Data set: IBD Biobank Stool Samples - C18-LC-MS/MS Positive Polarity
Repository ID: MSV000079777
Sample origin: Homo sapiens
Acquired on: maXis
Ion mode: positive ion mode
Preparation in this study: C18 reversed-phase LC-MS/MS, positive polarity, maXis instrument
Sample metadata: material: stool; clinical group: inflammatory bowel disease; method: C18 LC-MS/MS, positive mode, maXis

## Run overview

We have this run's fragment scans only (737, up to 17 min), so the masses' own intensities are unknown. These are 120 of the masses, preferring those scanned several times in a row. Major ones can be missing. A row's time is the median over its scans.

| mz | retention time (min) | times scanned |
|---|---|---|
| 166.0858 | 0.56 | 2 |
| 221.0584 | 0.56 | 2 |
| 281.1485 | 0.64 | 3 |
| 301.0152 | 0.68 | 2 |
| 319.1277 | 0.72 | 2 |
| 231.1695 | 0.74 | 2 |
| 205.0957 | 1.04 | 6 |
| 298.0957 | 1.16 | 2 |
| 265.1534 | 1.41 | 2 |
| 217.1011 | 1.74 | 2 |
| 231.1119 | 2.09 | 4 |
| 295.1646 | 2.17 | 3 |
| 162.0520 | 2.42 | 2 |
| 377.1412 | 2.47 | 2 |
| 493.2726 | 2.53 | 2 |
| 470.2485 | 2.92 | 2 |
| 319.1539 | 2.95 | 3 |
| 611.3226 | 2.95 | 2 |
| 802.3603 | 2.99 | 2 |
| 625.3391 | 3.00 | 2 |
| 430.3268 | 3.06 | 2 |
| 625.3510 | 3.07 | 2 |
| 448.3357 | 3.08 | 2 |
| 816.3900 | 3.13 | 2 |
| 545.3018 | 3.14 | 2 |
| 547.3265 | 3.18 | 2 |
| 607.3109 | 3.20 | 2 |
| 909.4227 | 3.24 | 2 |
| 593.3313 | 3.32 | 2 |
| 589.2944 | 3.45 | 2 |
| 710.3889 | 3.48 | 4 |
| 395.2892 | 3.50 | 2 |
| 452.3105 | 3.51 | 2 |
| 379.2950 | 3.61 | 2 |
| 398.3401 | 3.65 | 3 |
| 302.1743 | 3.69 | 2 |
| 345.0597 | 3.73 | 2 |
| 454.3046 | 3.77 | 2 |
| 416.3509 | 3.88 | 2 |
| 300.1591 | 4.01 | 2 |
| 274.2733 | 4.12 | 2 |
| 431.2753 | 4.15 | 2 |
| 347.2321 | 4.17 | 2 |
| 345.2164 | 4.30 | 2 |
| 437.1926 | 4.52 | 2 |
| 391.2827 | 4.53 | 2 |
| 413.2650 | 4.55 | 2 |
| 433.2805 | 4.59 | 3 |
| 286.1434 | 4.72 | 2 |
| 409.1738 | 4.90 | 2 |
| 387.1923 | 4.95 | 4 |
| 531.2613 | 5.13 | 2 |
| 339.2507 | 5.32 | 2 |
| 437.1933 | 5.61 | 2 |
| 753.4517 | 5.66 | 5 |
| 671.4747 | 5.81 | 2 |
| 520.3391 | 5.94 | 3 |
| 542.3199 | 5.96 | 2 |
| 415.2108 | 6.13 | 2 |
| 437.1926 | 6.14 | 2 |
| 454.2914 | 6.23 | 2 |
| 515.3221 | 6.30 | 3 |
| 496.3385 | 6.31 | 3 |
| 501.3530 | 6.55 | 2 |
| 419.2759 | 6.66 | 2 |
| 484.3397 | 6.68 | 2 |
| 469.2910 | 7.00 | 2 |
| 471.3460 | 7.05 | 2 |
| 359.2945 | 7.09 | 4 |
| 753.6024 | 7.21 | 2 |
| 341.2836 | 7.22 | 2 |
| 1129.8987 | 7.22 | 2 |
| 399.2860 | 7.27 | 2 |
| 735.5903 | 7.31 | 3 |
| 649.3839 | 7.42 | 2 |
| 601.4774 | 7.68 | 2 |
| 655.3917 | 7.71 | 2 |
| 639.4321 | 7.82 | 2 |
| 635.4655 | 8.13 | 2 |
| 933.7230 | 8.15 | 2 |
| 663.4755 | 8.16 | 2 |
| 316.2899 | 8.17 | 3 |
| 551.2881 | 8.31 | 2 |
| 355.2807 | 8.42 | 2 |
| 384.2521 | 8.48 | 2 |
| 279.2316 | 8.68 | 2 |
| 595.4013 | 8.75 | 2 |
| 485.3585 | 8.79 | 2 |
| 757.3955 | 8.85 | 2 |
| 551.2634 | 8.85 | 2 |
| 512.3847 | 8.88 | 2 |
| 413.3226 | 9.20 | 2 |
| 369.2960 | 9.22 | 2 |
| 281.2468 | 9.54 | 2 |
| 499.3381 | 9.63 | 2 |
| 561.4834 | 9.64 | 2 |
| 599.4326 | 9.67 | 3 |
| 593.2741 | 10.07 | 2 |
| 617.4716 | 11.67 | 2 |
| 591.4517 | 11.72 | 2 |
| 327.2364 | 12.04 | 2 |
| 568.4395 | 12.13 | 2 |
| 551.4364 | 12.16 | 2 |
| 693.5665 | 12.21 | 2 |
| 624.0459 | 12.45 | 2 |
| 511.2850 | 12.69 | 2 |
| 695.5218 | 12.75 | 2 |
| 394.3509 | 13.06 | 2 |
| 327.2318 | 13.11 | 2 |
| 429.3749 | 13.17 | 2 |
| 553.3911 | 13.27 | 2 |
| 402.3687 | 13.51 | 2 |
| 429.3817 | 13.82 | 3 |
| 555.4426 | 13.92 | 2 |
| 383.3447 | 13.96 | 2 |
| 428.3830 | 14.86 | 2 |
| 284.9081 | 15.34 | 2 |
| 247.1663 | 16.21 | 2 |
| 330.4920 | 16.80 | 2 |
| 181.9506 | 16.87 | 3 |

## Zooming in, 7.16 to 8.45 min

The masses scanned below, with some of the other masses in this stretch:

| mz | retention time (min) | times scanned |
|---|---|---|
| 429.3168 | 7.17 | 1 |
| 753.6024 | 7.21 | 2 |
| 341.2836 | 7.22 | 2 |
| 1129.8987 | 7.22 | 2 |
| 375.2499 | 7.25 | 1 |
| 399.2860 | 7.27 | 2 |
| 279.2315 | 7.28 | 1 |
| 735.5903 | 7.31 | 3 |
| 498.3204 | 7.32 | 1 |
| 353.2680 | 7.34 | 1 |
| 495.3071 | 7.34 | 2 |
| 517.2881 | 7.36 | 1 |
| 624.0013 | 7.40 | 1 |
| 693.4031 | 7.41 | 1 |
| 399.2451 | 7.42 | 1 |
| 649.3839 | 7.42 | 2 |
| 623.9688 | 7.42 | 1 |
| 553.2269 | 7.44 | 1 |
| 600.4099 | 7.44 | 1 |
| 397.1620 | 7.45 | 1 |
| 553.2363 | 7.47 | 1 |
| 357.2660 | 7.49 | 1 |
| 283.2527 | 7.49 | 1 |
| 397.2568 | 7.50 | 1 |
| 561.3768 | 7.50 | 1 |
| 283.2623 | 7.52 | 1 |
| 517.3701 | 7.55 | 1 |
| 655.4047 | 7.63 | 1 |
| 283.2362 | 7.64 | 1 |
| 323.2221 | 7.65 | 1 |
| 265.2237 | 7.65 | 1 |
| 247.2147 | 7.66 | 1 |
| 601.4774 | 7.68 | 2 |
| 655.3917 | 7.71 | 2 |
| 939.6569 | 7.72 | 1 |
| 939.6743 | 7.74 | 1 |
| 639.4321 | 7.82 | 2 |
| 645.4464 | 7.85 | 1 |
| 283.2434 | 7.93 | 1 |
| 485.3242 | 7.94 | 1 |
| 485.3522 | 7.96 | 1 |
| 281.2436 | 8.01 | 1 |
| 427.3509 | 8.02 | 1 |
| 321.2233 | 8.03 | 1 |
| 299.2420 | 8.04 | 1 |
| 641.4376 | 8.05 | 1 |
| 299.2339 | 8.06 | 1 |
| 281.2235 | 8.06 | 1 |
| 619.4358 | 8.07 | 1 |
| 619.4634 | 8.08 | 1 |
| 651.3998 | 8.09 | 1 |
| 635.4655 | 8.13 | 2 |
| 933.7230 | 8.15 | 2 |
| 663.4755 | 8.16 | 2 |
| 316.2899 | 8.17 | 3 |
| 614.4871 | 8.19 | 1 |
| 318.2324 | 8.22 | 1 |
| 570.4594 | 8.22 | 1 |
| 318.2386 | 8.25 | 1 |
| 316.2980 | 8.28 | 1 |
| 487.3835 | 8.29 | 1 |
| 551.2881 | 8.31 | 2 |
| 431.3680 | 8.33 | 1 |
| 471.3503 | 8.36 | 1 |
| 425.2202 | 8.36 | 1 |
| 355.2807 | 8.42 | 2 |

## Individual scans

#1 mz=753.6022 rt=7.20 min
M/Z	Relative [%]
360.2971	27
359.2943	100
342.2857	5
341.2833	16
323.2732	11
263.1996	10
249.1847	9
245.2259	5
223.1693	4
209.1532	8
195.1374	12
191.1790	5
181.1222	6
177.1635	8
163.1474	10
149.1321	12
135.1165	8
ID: Ion formula C48H81O6+; adduct and structure open. Class: Steroids and steroid derivatives.
Peak assignments:
- 135.1165 = C10H15+
- 149.1321 = C11H17+
- 163.1474 = C12H19+
- 177.1635 = C13H21+
- 181.1222 = C11H17O2+
- 191.1790 = C14H23+
- 195.1374 = C12H19O2+
- 209.1532 = C13H21O2+
- 223.1693 = C14H23O2+
- 245.2259 = C18H29+
- 249.1847 = C16H25O2+
- 263.1996 = C17H27O2+
- 323.2732 = C24H35+
- 341.2833 = C24H37O+
- 359.2943 = C24H39O2+

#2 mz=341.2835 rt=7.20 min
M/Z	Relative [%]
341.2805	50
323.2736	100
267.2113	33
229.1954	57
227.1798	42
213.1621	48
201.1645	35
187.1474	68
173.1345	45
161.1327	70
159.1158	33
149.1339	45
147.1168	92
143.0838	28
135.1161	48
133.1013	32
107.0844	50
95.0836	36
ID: Ion formula C24H37O+; adduct and structure open. Class: Steroids and steroid derivatives.
Peak assignments:
- 107.0844 = C8H11+
- 133.1013 = C10H13+
- 135.1161 = C10H15+
- 147.1168 = C11H15+
- 159.1158 = C12H15+
- 161.1327 = C12H17+
- 187.1474 = C14H19+
- 201.1645 = C15H21+
- 213.1621 = C16H21+
- 227.1798 = C17H23+
- 229.1954 = C17H25+
- 267.2113 = C20H27+ (loss of C4H10O)
- 323.2736 = C24H35+ (loss of H2O)
- 341.2805 = C24H37O+ precursor

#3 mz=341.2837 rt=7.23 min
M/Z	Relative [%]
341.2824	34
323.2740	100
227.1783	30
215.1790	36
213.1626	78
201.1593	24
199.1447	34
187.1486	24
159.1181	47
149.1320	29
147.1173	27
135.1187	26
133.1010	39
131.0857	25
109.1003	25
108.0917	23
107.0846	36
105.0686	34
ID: Ion C24H37O+, likely [M+H-2H2O]+ of C24H40O3; structure open. Class: Steroids and steroid derivatives.
Peak assignments:
- 105.0686 = C8H9+
- 107.0846 = C8H11+
- 109.1003 = C8H13+
- 131.0857 = C10H11+
- 133.1010 = C10H13+
- 147.1173 = C11H15+
- 149.1320 = C11H17+
- 187.1486 = C14H19+
- 213.1626 = C16H21+
- 215.1790 = C16H23+
- 227.1783 = C17H23+
- 323.2740 = C24H35+ (loss of H2O)
- 341.2824 = C24H37O+ precursor

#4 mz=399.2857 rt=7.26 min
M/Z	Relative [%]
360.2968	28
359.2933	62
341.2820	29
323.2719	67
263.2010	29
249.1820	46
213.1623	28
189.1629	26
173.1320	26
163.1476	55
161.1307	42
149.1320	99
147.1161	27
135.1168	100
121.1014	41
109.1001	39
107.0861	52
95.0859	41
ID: Elutes with scan 3, and together they fit one molecule, C24H40O3, as [M+H-2H2O]+ there and [M+Na]+ here. Lithocholic acid, C24H40O3, [M+Na]+, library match (level 2). SMILES CC(CCC(=O)O)C1CCC2C3CCC4CC(O)CCC4(C)C3CCC12C. (Lipids and lipid-like molecules / Steroids and steroid derivatives).
Peak assignments:
- 95.0859 = C7H11+
- 107.0861 = C8H11+
- 109.1001 = C8H13+
- 121.1014 = C9H13+
- 135.1168 = C10H15+
- 147.1161 = C11H15+
- 149.1320 = C11H17+
- 163.1476 = C12H19+
- 173.1320 = C13H17+
- 189.1629 = C14H21+
- 249.1820 = C14H26NaO2+
- 263.2010 = C17H27O2+

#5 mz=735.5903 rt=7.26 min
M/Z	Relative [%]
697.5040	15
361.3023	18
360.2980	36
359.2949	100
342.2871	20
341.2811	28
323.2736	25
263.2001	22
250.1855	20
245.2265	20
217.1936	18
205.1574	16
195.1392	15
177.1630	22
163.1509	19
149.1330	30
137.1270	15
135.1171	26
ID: Tentative composition C48H79O5+.
Peak assignments:
- 135.1171 = C10H15+
- 149.1330 = C11H17+
- 177.1630 = C13H21+
- 205.1574 = C14H21O+
- 217.1936 = C16H25+
- 245.2265 = C18H29+
- 263.2001 = C17H27O2+
- 323.2736 = C24H35+
- 341.2811 = C24H37O+
- 359.2949 = C24H39O2+

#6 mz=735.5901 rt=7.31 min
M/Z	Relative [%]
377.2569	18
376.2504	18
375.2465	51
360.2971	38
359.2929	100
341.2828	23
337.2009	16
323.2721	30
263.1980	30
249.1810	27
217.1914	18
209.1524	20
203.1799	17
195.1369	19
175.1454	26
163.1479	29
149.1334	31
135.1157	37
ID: [M+H]+ of C48H78O5; a weak lead is CC(CCC(=O)OC1CCC2(C)C(CCC3C2CCC2(C)C(C(C)CCC(=O)O)CCC32)C1)C1CCC2C3CCC4CC(O)CCC4(C)C3CCC12C or something close to it.

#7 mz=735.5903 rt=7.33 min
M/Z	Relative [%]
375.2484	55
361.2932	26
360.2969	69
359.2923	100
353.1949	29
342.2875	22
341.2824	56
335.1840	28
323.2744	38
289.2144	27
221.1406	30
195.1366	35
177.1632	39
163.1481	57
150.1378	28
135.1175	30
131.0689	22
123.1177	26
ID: Tentative composition C48H79O5+.
Peak assignments:
- 123.1177 = C9H15+
- 131.0689 = C6H11O3+
- 135.1175 = C10H15+
- 163.1481 = C12H19+
- 177.1632 = C13H21+
- 195.1366 = C12H19O2+
- 289.2144 = C19H29O2+
- 323.2744 = C24H35+
- 335.1840 = C19H27O5+
- 341.2824 = C24H37O+
- 359.2923 = C24H39O2+
- 361.2932 = C20H41O5+

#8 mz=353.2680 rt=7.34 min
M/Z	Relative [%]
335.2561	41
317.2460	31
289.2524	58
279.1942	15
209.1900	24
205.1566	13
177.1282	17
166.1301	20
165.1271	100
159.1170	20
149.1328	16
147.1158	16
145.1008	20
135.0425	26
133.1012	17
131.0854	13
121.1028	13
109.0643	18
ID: Formula only (level 4): C21H36O4, [M+H]+.
Peak assignments:
- 109.0643 = C7H9O+
- 131.0854 = C10H11+
- 133.1012 = C10H13+
- 145.1008 = C11H13+
- 147.1158 = C11H15+
- 149.1328 = C11H17+
- 159.1170 = C12H15+
- 165.1271 = C11H17O+
- 177.1282 = C12H17O+
- 209.1900 = C14H25O+
- 279.1942 = C17H27O3+ (loss of C4H10O)
- 289.2524 = C20H33O+ (loss of CH2O2 + H2O)
- 317.2460 = C21H33O2+ (loss of 2 H2O)
- 335.2561 = C21H35O3+ (loss of H2O)

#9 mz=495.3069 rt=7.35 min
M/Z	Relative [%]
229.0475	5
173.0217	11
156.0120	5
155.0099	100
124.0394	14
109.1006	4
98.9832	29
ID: Tentatively the lipid LPG O-18:2 (C24H47O8P, [M+H]+).
Peak assignments:
- 98.9832 = H4O4P+
- 109.1006 = C8H13+
- 155.0099 = C3H8O5P+

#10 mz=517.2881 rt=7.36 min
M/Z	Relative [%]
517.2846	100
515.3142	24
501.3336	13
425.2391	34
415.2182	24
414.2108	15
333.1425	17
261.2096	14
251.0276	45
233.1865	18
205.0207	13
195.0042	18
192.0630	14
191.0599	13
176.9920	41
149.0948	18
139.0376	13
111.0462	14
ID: Appears at about the same time as scan 9, and together they fit one molecule, C24H47O8P, as [M+H]+ there and [M+Na]+ here. Tentatively the lipid LPG O-18:2 (C24H47O8P, [M+Na]+). This ion alone may not settle the call.
Peak assignments:
- 139.0376 = C7H7O3+
- 149.0948 = C10H13O+
- 176.9920 = C3H7NaO5P+
- 233.1865 = C14H26NaO+
- 251.0276 = C6H13NaO7P+
- 333.1425 = C13H27NaO6P+
- 415.2182 = C19H37NaO6P+
- 425.2391 = C21H39NaO5P+ (loss of C3H8O3)
- 517.2846 = C24H47NaO8P+ precursor

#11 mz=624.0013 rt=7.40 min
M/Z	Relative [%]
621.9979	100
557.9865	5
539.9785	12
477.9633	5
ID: Reads as inorganic or metal-containing ion.

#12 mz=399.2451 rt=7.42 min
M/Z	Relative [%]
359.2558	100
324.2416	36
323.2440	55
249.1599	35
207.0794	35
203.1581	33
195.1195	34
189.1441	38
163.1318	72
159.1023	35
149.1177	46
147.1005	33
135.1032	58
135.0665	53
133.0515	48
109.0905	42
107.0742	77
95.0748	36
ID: Small ions: 163.1318 C8H19O3+, 149.1177 C7H17O3+.

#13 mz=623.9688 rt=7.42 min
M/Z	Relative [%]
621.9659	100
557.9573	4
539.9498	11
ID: Reads as inorganic or metal-containing ion.

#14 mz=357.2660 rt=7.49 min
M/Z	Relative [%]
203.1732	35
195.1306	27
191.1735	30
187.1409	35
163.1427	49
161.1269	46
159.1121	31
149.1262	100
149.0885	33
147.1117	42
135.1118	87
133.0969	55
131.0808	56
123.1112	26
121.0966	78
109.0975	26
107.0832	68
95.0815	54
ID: Small ions: 147.1117 C6H15N2O2+, 135.1118 C5H15N2O2+, 131.0808 C5H11N2O2+, 121.0966 C4H13N2O2+.

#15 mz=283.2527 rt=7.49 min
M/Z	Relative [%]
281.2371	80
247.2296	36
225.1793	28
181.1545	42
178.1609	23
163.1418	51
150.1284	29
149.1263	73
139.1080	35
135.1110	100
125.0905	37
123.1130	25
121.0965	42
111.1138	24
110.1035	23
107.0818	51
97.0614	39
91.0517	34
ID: Unassigned.

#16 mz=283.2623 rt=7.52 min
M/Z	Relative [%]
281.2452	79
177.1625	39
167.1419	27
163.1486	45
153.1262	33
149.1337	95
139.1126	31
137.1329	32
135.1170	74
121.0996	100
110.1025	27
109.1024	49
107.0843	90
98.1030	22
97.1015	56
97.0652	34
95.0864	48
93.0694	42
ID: Small ions: 139.1126 C9H15O+, 137.1329 C10H17+, 97.1015 C7H13+, 97.0652 C6H9O+, 95.0864 C7H11+.

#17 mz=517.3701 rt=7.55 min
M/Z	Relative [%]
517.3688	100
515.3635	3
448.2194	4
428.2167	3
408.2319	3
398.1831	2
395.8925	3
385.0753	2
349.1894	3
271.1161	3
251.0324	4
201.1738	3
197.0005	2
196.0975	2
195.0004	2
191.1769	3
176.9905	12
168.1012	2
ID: Tentative composition C26H54NaO8+. This ion alone may not settle the call.

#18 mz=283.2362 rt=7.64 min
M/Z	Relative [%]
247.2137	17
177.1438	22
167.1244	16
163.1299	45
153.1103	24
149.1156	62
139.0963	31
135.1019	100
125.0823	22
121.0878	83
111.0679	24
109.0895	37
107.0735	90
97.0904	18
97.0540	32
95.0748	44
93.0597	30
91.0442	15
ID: Losses from the precursor: 2 H2O to 247.2137.

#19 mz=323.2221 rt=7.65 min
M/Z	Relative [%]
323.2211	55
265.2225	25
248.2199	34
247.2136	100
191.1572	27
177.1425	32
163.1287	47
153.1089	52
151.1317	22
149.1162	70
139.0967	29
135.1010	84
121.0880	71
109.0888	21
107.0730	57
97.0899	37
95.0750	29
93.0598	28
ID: Small ions: 149.1162 C7H17O3+, 135.1010 C6H15O3+.

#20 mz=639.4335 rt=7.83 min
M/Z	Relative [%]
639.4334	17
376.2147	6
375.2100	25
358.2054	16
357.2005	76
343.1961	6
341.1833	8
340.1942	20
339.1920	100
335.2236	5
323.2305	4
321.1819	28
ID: Candidate ion formulas, none certain: C31H64N2O9P+ 0.12.

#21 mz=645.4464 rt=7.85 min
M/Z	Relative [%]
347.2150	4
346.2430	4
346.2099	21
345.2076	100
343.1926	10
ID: Candidate ion formulas, none certain: C37H61N2O7+ 0.08.

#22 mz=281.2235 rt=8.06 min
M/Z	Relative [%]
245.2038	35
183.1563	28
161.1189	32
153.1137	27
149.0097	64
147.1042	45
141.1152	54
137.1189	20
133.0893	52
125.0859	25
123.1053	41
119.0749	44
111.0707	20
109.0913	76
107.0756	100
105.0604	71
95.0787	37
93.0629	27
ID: The ion at 141.1152 would be the monomer if this is a proton-bound dimer. Losses from the precursor: 2 H2O to 245.2038.

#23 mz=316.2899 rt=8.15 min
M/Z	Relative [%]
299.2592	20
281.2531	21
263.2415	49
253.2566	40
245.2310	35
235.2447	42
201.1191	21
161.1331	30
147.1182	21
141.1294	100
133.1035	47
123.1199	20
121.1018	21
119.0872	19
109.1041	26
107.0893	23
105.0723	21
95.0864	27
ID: Losses from the precursor: H2O + NH3 to 281.2531. Small ions: 95.0864 C7H11+.

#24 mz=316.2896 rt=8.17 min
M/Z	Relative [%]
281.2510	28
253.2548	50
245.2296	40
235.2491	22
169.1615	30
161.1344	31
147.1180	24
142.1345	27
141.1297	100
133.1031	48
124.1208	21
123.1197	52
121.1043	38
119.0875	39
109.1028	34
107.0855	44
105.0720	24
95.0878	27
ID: Losses from the precursor: H2O + NH3 to 281.2510. Small ions: 107.0855 C8H11+.

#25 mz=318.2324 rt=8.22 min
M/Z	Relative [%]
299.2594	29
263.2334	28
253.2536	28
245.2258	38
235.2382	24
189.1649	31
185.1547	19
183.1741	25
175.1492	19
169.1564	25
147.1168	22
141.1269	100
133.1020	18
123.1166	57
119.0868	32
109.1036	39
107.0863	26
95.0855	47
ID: Small ions: 123.1166 C9H15+, 107.0863 C8H11+, 95.0855 C7H11+.

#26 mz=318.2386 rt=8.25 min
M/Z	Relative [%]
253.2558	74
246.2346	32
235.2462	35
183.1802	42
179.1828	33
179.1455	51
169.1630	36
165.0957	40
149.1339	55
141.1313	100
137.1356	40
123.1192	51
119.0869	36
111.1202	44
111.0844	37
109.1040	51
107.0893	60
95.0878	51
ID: Not annotated.

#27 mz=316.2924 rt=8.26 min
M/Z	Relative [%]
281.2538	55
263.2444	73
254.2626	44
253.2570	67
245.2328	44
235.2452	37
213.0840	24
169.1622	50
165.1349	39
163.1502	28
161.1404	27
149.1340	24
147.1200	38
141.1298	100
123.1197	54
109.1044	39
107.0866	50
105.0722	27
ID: Losses from the precursor: H2O + NH3 to 281.2538.

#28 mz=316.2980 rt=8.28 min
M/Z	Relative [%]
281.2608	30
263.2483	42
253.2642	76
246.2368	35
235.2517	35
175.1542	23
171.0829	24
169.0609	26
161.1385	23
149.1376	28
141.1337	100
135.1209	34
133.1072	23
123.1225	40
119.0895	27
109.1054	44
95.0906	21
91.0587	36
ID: Losses from the precursor: H2O + NH3 to 281.2608.

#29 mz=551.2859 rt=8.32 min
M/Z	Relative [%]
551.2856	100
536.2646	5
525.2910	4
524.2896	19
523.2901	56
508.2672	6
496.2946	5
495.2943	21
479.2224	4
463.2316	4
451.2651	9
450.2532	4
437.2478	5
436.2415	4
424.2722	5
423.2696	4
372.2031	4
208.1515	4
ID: Losses from the precursor: CO to 523.2901.

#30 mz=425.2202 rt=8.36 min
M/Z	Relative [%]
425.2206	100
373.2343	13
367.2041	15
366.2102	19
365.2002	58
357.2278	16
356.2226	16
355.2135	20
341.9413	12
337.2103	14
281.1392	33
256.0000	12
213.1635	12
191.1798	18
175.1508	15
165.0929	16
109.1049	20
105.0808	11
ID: Losses from the precursor: C2H4O2 to 365.2002.

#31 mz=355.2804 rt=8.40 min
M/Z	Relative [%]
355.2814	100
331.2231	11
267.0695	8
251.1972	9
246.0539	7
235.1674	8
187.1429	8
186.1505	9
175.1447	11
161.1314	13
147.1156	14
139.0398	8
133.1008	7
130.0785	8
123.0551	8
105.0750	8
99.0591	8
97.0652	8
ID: Tentative composition C21H39O4+. This scan alone may not settle the call.

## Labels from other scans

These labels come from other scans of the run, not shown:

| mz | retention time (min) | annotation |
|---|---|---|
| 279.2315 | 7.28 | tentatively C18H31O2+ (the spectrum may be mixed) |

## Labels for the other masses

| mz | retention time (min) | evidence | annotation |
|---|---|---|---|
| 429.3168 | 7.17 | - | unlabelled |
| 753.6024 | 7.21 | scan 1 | C48H81O6+ |
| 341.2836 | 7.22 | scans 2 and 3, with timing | probably [M+H-2H2O]+ of the molecule that gives 399.2860 (putatively Lithocholic acid) |
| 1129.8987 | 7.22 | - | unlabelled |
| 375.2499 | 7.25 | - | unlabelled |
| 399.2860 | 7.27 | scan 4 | putatively Lithocholic acid, C24H40O3 [M+Na]+ |
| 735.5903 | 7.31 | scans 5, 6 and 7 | tentatively CC(CCC(=O)OC1CCC2(C)C(CCC3C2CCC2(C)C(C(C)CCC(=O)O)CCC32)C1)C1CCC2C3CCC4CC(O)CCC4(C)C3CCC12C or an isomer, C48H78O5 [M+H]+ |
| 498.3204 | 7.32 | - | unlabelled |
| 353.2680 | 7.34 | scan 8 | probably C21H36O4 [M+H]+ |
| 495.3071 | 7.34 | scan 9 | tentatively LPG O-18:2, C24H47O8P [M+H]+ |
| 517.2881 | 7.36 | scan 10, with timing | probably [M+Na]+ of the molecule that gives 495.3071 (tentatively LPG O-18:2) |
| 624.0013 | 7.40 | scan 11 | probably an inorganic or metal-containing ion |
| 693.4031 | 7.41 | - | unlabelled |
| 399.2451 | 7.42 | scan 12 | unlabelled |
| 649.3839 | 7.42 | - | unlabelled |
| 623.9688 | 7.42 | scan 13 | probably an inorganic or metal-containing ion |
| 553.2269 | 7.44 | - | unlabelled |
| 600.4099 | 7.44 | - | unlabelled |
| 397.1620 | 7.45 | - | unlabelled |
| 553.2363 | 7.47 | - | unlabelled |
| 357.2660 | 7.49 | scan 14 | unlabelled |
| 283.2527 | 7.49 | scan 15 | unlabelled |
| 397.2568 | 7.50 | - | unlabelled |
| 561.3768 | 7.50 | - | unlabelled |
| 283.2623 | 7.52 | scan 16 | unlabelled |
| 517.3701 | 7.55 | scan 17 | tentatively C26H54NaO8+ |
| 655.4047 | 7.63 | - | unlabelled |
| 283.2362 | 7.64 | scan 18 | unlabelled |
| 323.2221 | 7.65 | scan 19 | unlabelled |
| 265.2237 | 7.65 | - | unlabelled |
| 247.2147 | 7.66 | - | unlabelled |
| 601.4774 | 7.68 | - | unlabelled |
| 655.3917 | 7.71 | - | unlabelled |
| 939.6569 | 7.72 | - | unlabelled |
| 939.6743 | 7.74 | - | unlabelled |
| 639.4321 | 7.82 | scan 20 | unlabelled |
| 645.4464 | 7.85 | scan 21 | unlabelled |
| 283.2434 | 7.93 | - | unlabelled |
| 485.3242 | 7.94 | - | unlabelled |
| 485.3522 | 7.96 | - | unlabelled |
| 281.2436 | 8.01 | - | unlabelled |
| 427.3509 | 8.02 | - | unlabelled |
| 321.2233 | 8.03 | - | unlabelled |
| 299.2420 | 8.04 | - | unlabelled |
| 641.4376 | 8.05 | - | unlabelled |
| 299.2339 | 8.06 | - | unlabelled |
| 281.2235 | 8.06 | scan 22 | unlabelled |
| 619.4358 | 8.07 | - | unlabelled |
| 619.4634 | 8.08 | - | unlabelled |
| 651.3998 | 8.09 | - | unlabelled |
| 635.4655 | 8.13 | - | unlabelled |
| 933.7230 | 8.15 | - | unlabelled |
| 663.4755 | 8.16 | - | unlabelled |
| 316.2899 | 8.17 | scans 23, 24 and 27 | unlabelled |
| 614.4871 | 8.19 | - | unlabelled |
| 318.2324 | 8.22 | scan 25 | unlabelled |
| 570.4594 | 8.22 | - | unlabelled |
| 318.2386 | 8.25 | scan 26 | unlabelled |
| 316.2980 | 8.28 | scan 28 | unlabelled |
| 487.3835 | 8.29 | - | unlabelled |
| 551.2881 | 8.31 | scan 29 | unlabelled |
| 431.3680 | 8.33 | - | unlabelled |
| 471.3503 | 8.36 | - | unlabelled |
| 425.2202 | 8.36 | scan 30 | unlabelled |
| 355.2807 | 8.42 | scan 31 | tentatively C21H39O4+ |

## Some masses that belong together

- At 7.27 min, 2 masses probably come from one molecule, putatively Lithocholic acid (C24H40O3): 399.2860 [M+Na]+ and 341.2836 [M+H-2H2O]+.
- At 7.34 min, 2 masses probably come from one molecule, tentatively LPG O-18:2 (C24H47O8P): 495.3071 [M+H]+ and 517.2881 [M+Na]+.